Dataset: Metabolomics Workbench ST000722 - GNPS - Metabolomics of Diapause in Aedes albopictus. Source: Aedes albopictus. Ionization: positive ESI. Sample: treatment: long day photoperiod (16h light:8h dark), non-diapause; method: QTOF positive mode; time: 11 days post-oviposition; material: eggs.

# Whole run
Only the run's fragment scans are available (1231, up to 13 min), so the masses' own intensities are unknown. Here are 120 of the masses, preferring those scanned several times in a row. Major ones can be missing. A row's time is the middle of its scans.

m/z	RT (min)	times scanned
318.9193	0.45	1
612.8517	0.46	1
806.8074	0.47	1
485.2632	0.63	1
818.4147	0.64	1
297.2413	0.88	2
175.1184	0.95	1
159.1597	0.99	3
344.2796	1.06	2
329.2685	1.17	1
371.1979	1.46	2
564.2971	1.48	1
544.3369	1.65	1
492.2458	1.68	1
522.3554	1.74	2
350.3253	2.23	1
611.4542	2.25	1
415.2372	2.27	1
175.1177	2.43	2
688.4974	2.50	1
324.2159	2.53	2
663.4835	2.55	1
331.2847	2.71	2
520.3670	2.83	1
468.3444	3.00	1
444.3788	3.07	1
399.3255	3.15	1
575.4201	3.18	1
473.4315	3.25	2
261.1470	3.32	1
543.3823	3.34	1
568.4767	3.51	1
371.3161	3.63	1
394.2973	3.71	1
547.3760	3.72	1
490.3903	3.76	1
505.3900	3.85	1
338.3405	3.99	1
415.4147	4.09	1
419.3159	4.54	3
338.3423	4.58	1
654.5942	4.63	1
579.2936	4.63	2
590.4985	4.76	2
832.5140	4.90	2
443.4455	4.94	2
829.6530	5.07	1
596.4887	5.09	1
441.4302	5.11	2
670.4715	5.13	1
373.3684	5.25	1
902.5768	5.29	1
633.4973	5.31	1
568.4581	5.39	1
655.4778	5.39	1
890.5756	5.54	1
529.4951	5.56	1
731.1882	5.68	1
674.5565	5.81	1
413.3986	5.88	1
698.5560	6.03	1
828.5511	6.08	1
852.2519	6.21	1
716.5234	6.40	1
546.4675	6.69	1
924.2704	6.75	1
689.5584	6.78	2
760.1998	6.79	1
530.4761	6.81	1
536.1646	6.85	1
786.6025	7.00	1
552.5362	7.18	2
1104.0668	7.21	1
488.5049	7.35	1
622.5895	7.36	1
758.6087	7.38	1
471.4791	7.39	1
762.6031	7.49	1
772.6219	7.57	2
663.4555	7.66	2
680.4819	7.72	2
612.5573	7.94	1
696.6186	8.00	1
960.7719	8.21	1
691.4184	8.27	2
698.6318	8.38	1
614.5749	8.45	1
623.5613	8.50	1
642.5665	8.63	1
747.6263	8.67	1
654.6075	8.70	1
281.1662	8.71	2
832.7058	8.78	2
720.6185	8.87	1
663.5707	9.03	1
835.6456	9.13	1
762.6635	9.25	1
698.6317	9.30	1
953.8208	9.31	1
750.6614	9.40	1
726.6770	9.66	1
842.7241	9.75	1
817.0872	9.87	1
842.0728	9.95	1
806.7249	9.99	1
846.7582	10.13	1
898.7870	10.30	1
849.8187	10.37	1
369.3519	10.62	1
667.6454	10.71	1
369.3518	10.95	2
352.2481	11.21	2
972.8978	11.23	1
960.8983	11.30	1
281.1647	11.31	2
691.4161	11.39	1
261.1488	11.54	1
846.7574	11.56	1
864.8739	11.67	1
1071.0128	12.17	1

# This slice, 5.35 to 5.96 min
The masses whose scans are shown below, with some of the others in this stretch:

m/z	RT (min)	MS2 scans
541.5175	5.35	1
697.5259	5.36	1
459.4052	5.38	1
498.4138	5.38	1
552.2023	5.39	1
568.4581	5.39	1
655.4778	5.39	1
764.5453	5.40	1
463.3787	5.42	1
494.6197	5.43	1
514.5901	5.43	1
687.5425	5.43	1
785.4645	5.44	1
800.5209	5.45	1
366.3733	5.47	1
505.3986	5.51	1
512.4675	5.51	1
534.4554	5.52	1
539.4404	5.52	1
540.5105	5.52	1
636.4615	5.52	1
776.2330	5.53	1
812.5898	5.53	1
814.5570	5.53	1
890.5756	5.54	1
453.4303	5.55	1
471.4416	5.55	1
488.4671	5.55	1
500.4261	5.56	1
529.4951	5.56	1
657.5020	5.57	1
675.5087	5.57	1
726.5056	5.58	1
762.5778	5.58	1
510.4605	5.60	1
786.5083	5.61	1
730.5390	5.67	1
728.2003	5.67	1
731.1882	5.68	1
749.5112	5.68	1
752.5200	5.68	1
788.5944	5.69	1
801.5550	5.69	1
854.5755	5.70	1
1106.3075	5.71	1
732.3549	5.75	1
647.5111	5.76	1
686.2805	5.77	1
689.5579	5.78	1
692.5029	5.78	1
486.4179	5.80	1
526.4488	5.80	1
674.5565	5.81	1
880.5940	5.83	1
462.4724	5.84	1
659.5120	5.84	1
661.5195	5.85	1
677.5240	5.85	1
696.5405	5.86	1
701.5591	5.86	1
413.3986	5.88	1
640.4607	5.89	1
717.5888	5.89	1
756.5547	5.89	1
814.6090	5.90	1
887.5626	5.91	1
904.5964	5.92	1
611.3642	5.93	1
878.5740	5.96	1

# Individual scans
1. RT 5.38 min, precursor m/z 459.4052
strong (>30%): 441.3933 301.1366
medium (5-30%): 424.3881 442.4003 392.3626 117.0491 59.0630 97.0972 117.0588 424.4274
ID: Tentative composition C27H55O5+.
Peaks: m/z 441.3933 C27H53O4+

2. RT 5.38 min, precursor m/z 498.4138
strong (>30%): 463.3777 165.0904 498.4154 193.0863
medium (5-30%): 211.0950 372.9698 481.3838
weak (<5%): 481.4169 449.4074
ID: Ion C29H56NO5+, likely [M+NH4]+ of C29H52O5; structure open.
Peaks: m/z 498.4154 C29H56NO5+ (precursor); m/z 463.3777 C29H51O4+; m/z 211.0950 C11H15O4+; m/z 193.0863 C11H13O3+; m/z 165.0904 C10H13O2+

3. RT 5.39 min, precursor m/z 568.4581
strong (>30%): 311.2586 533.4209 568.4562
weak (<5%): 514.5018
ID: Tentative composition C33H62NO6+.
Peaks: m/z 568.4562 C33H62NO6+ (precursor); m/z 533.4209 C33H57O5+; m/z 311.2586 C19H35O3+

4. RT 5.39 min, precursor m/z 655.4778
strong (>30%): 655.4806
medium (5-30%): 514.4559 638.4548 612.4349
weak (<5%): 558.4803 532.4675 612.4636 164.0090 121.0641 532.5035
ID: Ion C34H69N2NaO6P+, likely [M+Na]+ of C34H69N2O6P; structure open. Class: Organic phosphoric acids and derivatives. A better scan would help confirm this.
Peaks: m/z 655.4806 C34H69N2NaO6P+ (precursor); m/z 638.4548 C34H66NNaO6P+; m/z 612.4349 C32H64NNaO6P+; m/z 532.5035 C33H67NNaO2+; m/z 532.4675 C32H63NNaO3+; m/z 514.4559 C32H61NNaO2+; m/z 164.0090 C2H8NNaO4P+; m/z 121.0641 C8H9O+

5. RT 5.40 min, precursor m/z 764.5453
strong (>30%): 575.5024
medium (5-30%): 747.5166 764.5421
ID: Ion C40H79NO10P+, likely [M+NH4]+ of C40H75O10P; structure open.
Peaks: m/z 764.5421 C40H79NO10P+ (precursor); m/z 747.5166 C40H76O10P+; m/z 575.5024 C37H67O4+

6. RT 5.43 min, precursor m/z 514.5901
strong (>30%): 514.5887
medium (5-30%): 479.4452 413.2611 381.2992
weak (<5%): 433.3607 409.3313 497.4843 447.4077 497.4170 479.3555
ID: No formula scored well. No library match.

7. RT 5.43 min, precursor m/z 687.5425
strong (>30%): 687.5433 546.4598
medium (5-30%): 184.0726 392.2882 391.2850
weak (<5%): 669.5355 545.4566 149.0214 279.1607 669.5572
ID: Lipid: SM 33:2;O2 (C38H75N2O6P, [M+H]+).
Peaks: m/z 687.5433 C38H76N2O6P+ (precursor); m/z 669.5355 C38H74N2O5P+; m/z 184.0726 C5H15NO4P+

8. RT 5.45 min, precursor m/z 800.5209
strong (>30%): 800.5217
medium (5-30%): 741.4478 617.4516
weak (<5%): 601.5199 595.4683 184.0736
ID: Tentatively the lipid PC 36:6 (C44H76NO8P, [M+Na]+).
Peaks: m/z 800.5217 C44H76NNaO8P+ (precursor); m/z 741.4478 C41H67NaO8P+; m/z 601.5199 C39H69O4+

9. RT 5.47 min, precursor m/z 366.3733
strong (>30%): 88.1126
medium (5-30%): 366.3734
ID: Tentatively N-pentylnonadec-9-enamide, CCCCCCCCCC=CCCCCCCCC(=O)NCCCCC or a related isomer (C24H47NO, [M+H]+).
Structure candidates for C24H47NO [M+H]+, most likely first: N-pentylnonadec-9-enamide, CCCCCCCCCC=CCCCCCCCC(=O)NCCCCC 0.16; none of these 0.84
Peaks: m/z 366.3734 C24H48NO+ (precursor); m/z 88.1126 C5H14N+

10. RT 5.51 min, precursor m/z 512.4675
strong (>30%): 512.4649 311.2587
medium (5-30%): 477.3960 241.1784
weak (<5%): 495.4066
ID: Tentative composition C31H62NO4+. Another ion of the same compound would help confirm this.
Peaks: m/z 512.4649 C31H62NO4+ (precursor); m/z 311.2587 C19H35O3+; m/z 241.1784 C14H25O3+

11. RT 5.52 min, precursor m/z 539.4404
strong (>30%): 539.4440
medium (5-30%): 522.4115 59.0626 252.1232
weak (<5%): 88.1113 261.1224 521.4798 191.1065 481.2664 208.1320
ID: Precursor loses NH3 to 522.4115. By mass alone: 88.1113 C5H14N+. No formula scored well. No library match.

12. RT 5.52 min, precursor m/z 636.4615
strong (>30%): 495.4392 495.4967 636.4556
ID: phosphatidylethanolamine; PE 28:0; C33H66NO8P; [M+H]+.
Peaks: m/z 636.4556 C33H67NO8P+ (precursor); m/z 495.4392 C31H59O4+

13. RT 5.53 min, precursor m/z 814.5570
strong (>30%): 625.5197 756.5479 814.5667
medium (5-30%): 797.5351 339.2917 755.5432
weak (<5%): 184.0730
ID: The ion is C44H81NO10P+.
Peaks: m/z 814.5667 C44H81NO10P+ (precursor); m/z 797.5351 C44H78O10P+; m/z 756.5479 C42H79NO8P+; m/z 184.0730 C5H15NO4P+

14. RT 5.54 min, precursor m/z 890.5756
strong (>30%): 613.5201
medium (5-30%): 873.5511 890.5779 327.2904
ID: Ion C46H85NO13P+, likely [M+NH4]+ of C46H81O13P; structure open.
Peaks: m/z 890.5779 C46H85NO13P+ (precursor); m/z 873.5511 C46H82O13P+; m/z 613.5201 C40H69O4+; m/z 327.2904 C20H39O3+

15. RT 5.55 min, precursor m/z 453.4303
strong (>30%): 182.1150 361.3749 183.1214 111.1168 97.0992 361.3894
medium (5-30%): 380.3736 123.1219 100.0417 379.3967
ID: Tentative composition C29H57O3+. Another ion of the same compound would help confirm this.

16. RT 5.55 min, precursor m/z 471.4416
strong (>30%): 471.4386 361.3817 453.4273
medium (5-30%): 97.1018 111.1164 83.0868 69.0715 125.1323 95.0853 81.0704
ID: The ion is C29H59O4+.
Peaks: m/z 471.4386 C29H59O4+ (precursor); m/z 453.4273 C29H57O3+; m/z 361.3817 C26H49+; m/z 125.1323 C9H17+; m/z 111.1164 C8H15+; m/z 97.1018 C7H13+; m/z 95.0853 C7H11+; m/z 81.0704 C6H9+

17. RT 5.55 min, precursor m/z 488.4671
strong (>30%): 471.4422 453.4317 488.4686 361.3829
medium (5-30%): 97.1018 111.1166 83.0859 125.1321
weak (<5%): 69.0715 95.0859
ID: Ion C29H62NO4+, likely [M+NH4]+ of C29H58O4; structure open.
Peaks: m/z 488.4686 C29H62NO4+ (precursor); m/z 471.4422 C29H59O4+; m/z 453.4317 C29H57O3+; m/z 361.3829 C26H49+; m/z 125.1321 C9H17+; m/z 111.1166 C8H15+; m/z 97.1018 C7H13+; m/z 95.0859 C7H11+; m/z 83.0859 C6H11+

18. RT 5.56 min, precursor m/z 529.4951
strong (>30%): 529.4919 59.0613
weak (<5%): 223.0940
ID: The ion is C31H65N2O4+. Another ion of the same compound would help confirm this.

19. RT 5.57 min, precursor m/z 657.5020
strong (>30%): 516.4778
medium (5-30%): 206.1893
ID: Ion C36H70N2O6P+, likely [M+H]+ of C36H69N2O6P; structure open. Class: Organic phosphoric acids and derivatives.
Peaks: m/z 516.4778 C34H62NO2+; m/z 206.1893 C14H24N+

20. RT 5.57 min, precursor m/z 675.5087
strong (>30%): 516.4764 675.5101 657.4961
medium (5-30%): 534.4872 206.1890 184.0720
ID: The ion is C36H72N2O7P+.
Peaks: m/z 675.5101 C36H72N2O7P+ (precursor); m/z 657.4961 C36H70N2O6P+; m/z 534.4872 C34H64NO3+; m/z 516.4764 C34H62NO2+; m/z 206.1890 C14H24N+; m/z 184.0720 C5H15NO4P+

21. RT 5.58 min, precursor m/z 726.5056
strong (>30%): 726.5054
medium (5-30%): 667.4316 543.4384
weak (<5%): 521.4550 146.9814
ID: [M+Na]+ of PC 30:1, C38H74NO8P.
Peaks: m/z 726.5054 C38H74NNaO8P+ (precursor); m/z 667.4316 C35H65NaO8P+; m/z 146.9814 C2H5NaO4P+

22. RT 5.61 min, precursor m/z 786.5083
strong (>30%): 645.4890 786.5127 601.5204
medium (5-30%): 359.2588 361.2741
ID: [M+H]+ of PE 40:9, C45H72NO8P (rule-based lipid annotation).
Peaks: m/z 786.5127 C45H73NO8P+ (precursor); m/z 645.4890 C43H65O4+; m/z 601.5204 C39H69O4+; m/z 361.2741 C23H37O3+; m/z 359.2588 C23H35O3+

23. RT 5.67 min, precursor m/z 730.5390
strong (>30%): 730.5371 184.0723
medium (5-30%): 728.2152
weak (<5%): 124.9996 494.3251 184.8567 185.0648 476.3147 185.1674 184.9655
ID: Fragments are those of a phosphatidylcholine. Mass fits PC 32:2, C40H76NO8P, as [M+H]+.
Peaks: m/z 730.5371 C40H77NO8P+ (precursor); m/z 494.3251 C24H49NO7P+; m/z 476.3147 C24H47NO6P+; m/z 184.0723 C5H15NO4P+; m/z 124.9996 C2H6O4P+

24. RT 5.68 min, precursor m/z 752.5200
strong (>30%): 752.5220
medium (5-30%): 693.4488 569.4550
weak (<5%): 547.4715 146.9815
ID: Comes out with scan 23, and together they fit one molecule, C40H76NO8P, as [M+H]+ there and [M+Na]+ here. The ion is then C40H76NNaO8P+.
Peaks: m/z 752.5220 C40H76NNaO8P+ (precursor); m/z 693.4488 C37H67NaO8P+; m/z 146.9815 C2H5NaO4P+

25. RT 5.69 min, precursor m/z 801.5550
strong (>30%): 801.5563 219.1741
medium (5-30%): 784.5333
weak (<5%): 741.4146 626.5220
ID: Tentatively Irganox 3114, CC(C)(C)c1cc(Cn2c(=O)n(Cc3cc(C(C)(C)C)c(O)c(C(C)(C)C)c3)c(=O)n(Cc3cc(C(C)(C)C)c(O)c(C(C)(C)C)c3)c2=O)cc(C(C)(C)C)c1O (C48H69N3O6, [M+NH4]+). Class: Benzene and substituted derivatives.
Structure candidates for C48H69N3O6 [M+NH4]+, most likely first: Irganox 3114, CC(C)(C)c1cc(Cn2c(=O)n(Cc3cc(C(C)(C)C)c(O)c(C(C)(C)C)c3)c(=O)n(Cc3cc(C(C)(C)C)c(O)c(C(C)(C)C)c3)c2=O)cc(C(C)(C)C)c1O 0.63; none of these 0.37
Peaks: m/z 801.5563 C48H73N4O6+ (precursor); m/z 219.1741 C15H23O+

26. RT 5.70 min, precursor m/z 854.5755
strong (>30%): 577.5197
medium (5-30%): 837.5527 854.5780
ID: Ion C43H85NO13P+, likely [M+NH4]+ of C43H81O13P; structure open. Class: Glycerophospholipids.
Peaks: m/z 854.5780 C43H85NO13P+ (precursor); m/z 837.5527 C43H82O13P+; m/z 577.5197 C37H69O4+

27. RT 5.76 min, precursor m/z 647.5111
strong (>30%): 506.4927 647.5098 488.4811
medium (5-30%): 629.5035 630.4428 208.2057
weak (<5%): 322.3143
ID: Tentatively the lipid PE-Cer 33:1;O2 (C35H71N2O6P, [M+H]+).
Peaks: m/z 647.5098 C35H72N2O6P+ (precursor); m/z 629.5035 C35H70N2O5P+; m/z 506.4927 C33H64NO2+; m/z 488.4811 C33H62NO+; m/z 208.2057 C14H26N+

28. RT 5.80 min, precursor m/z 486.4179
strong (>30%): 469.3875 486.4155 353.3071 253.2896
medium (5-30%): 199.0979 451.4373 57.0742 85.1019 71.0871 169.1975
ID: The ion is C28H56NO5+.
Peaks: m/z 486.4155 C28H56NO5+ (precursor); m/z 469.3875 C28H53O5+; m/z 353.3071 C25H39N+•; m/z 253.2896 C18H37+; m/z 85.1019 C6H13+

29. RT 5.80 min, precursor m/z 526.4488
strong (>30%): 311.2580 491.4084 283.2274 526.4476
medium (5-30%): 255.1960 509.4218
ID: diacylglycerol; DG 28:2; C31H56O5; [M+NH4]+.
Peaks: m/z 526.4476 C31H60NO5+ (precursor); m/z 509.4218 C31H57O5+; m/z 491.4084 C31H55O4+; m/z 311.2580 C19H35O3+; m/z 283.2274 C17H31O3+; m/z 255.1960 C15H27O3+

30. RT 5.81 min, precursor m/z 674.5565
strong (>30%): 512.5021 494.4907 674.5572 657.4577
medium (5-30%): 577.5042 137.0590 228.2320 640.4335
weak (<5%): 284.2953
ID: Tentatively the lipid HexCer 32:0;O2 (C38H75NO8, [M+H]+).
Peaks: m/z 674.5572 C38H76NO8+ (precursor); m/z 577.5042 C33H69O7+; m/z 512.5021 C32H66NO3+; m/z 494.4907 C32H64NO2+; m/z 284.2953 C18H38NO+; m/z 228.2320 C14H30NO+; m/z 137.0590 C8H9O2+

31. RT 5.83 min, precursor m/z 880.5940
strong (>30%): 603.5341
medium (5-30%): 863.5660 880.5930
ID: Ion C45H87NO13P+, likely [M+NH4]+ of C45H83O13P; structure open. Class: Glycerophospholipids.
Peaks: m/z 880.5930 C45H87NO13P+ (precursor); m/z 863.5660 C45H84O13P+; m/z 603.5341 C39H71O4+

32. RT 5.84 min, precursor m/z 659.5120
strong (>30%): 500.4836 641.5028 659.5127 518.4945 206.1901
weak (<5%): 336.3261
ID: Tentatively the lipid PE-Cer 34:2;O2 (C36H71N2O6P, [M+H]+).
Peaks: m/z 659.5127 C36H72N2O6P+ (precursor); m/z 641.5028 C36H70N2O5P+; m/z 518.4945 C34H64NO2+; m/z 500.4836 C34H62NO+; m/z 336.3261 C22H42NO+; m/z 206.1901 C14H24N+

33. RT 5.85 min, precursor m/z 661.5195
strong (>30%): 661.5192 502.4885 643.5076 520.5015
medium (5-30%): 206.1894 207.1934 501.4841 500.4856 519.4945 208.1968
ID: Tentatively the lipid PE-Cer 34:2;O2 (C36H71N2O6P, [M+H]+). What was isolated is the M+2 isotope of that ion.

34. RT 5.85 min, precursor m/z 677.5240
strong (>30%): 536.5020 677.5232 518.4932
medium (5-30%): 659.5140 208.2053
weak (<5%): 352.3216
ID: Tentatively the lipid PE-Cer 34:1;O3 (C36H73N2O7P, [M+H]+).
Peaks: m/z 677.5232 C36H74N2O7P+ (precursor); m/z 659.5140 C36H72N2O6P+; m/z 536.5020 C34H66NO3+; m/z 518.4932 C34H64NO2+; m/z 352.3216 C22H42NO2+; m/z 208.2053 C14H26N+

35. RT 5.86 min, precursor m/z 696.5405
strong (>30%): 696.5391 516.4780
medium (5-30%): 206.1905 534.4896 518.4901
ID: Appears at about the same time as scan 30, and the two masses fit one molecule, C38H75NO8, as [M+H]+ there and [M+Na]+ here. So this ion is probably C38H75NNaO8+.

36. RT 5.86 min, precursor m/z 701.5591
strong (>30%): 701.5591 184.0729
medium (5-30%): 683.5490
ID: [M+H]+ of SM 34:2;O2, C39H77N2O6P (rule-based lipid annotation). Only the total of carbons and double bonds is known.
Peaks: m/z 701.5591 C39H78N2O6P+ (precursor); m/z 683.5490 C39H76N2O5P+; m/z 184.0729 C5H15NO4P+

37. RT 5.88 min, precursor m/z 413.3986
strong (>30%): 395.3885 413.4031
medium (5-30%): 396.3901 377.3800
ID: Tentative composition C26H53O3+.
Peaks: m/z 413.4031 C26H53O3+ (precursor); m/z 395.3885 C26H51O2+

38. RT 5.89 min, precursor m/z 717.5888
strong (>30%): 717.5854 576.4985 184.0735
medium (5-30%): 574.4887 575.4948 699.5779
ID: Fragments are those of a sphingomyelin. Mass fits SM 35:1;O2, C40H81N2O6P, as [M+H]+.
Peaks: m/z 717.5854 C40H82N2O6P+ (precursor); m/z 699.5779 C40H80N2O5P+; m/z 184.0735 C5H15NO4P+

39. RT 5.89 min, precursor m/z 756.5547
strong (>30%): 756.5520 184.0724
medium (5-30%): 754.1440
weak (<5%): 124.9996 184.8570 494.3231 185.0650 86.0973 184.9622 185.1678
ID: phosphatidylcholine; PC 34:3; C42H78NO8P; [M+H]+. Sum composition; the individual chains are not resolved.
Peaks: m/z 756.5520 C42H79NO8P+ (precursor); m/z 494.3231 C24H49NO7P+; m/z 184.0724 C5H15NO4P+; m/z 124.9996 C2H6O4P+; m/z 86.0973 C5H12N+

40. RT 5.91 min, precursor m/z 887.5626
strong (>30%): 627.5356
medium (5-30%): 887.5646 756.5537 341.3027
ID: Tentatively the lipid PI 38:4 (C47H83O13P, [M+H]+).
Peaks: m/z 887.5646 C47H84O13P+ (precursor); m/z 627.5356 C41H71O4+; m/z 341.3027 C21H41O3+

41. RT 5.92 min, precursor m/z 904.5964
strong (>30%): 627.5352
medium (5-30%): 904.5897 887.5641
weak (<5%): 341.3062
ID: Elutes with scan 40, and the two masses fit one molecule, C47H83O13P, as [M+H]+ there and [M+NH4]+ here. The ion is then C47H87NO13P+.
Peaks: m/z 904.5897 C47H87NO13P+ (precursor); m/z 887.5641 C47H84O13P+; m/z 627.5352 C41H71O4+; m/z 341.3062 C21H41O3+

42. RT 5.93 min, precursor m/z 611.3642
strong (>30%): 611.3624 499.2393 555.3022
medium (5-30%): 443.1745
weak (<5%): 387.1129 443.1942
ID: Tentative composition C40H52O3P+. Class: Benzene and substituted derivatives.
Structure candidates for C40H51O3P [M+H]+, most likely first: CC(C)(C)c1ccc(OP(Oc2ccc(-c3ccccc3)cc2)Oc2ccc(C(C)(C)C)cc2C(C)(C)C)c(C(C)(C)C)c1 (in silico) 0.10; none of these 0.90
Peaks: m/z 611.3624 C40H52O3P+ (precursor); m/z 555.3022 C36H44O3P+; m/z 499.2393 C32H36O3P+; m/z 443.1745 C28H28O3P+; m/z 387.1129 C24H20O3P+

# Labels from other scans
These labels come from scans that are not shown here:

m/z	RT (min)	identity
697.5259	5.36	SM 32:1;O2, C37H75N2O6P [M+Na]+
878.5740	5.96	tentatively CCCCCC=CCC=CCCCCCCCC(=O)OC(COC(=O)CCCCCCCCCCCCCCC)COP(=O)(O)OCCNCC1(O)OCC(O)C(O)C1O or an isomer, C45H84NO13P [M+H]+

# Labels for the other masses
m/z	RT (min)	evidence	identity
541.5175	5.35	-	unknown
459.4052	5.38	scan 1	tentatively C27H55O5+
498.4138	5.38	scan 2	probably C29H52O5 [M+NH4]+
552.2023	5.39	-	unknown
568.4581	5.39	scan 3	tentatively C33H62NO6+
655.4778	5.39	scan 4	probably C34H69N2O6P [M+Na]+
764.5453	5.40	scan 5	probably C40H75O10P [M+NH4]+
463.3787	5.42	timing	probably [M+H-H2O]+ of the molecule that gives 498.4138 (C29H52O5)
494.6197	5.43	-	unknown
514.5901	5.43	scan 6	unknown
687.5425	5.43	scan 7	SM 33:2;O2, C38H75N2O6P [M+H]+
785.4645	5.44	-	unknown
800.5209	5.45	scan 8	tentatively PC 36:6, C44H76NO8P [M+Na]+
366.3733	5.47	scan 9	tentatively N-pentylnonadec-9-enamide or an isomer, C24H47NO [M+H]+
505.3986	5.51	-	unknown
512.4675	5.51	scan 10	tentatively C31H62NO4+
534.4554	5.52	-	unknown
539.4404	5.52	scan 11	unknown
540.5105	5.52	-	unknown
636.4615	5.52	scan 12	PE 28:0, C33H66NO8P [M+H]+
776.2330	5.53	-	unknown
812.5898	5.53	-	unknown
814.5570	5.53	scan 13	C44H81NO10P+
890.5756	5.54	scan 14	probably C46H81O13P [M+NH4]+
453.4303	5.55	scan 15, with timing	probably [M+H-H2O]+ of the molecule that gives 488.4671 (C29H58O4)
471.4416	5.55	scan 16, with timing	probably [M+H]+ of the molecule that gives 488.4671 (C29H58O4)
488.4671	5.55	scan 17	probably C29H58O4 [M+NH4]+
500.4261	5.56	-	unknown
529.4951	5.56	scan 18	probably C31H65N2O4+
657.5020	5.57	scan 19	probably C36H69N2O6P [M+H]+
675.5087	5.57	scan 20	C36H72N2O7P+
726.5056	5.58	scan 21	PC 30:1, C38H74NO8P [M+Na]+
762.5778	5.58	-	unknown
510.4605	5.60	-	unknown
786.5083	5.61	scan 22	PE 40:9, C45H72NO8P [M+H]+
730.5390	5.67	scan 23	PC 32:2, C40H76NO8P [M+H]+
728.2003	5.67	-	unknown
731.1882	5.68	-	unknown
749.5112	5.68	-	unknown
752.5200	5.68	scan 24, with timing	probably [M+Na]+ of the molecule that gives 730.5390 (PC 32:2)
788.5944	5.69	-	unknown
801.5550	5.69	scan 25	tentatively Irganox 3114, C48H69N3O6 [M+NH4]+, usually a lab contaminant
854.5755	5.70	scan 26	probably C43H81O13P [M+NH4]+
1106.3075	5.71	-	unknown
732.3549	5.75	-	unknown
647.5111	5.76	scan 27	tentatively PE-Cer 33:1;O2, C35H71N2O6P [M+H]+
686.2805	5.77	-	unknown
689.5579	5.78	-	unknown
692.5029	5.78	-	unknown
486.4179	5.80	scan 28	C28H56NO5+
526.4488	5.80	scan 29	DG 28:2, C31H56O5 [M+NH4]+
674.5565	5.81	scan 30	tentatively HexCer 32:0;O2, C38H75NO8 [M+H]+
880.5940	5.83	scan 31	probably C45H83O13P [M+NH4]+
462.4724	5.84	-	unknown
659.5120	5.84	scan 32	tentatively PE-Cer 34:2;O2, C36H71N2O6P [M+H]+
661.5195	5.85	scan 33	perhaps an isotope peak of C36H72N2O6P+
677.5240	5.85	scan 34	tentatively PE-Cer 34:1;O3, C36H73N2O7P [M+H]+
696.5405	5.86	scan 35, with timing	probably [M+Na]+ of the molecule that gives 674.5565 (tentatively HexCer 32:0;O2)
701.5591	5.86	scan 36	SM 34:2;O2, C39H77N2O6P [M+H]+
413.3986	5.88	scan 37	tentatively C26H53O3+
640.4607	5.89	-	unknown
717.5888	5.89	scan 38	SM 35:1;O2, C40H81N2O6P [M+H]+
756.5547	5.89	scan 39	PC 34:3, C42H78NO8P [M+H]+
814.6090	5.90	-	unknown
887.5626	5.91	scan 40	tentatively PI 38:4, C47H83O13P [M+H]+
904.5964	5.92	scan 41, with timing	probably [M+NH4]+ of the molecule that gives 887.5626 (tentatively PI 38:4)
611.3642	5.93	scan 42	tentatively C40H52O3P+

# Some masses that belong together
- At 5.38 min, 2 masses probably come from one molecule, C29H52O5: 498.4138 [M+NH4]+ and 463.3787 [M+H-H2O]+.
- At 5.55 min, 3 masses probably come from one molecule, C29H58O4: 488.4671 [M+NH4]+, 471.4416 [M+H]+ and 453.4303 [M+H-H2O]+.
- At 5.67 min, 2 masses probably come from one molecule, PC 32:2 (C40H76NO8P): 730.5390 [M+H]+ and 752.5200 [M+Na]+.
- At 5.81 min, 2 masses probably come from one molecule, tentatively HexCer 32:0;O2 (C38H75NO8): 674.5565 [M+H]+ and 696.5405 [M+Na]+.
- At 5.91 min, 2 masses probably come from one molecule, tentatively PI 38:4 (C47H83O13P): 887.5626 [M+H]+ and 904.5964 [M+NH4]+.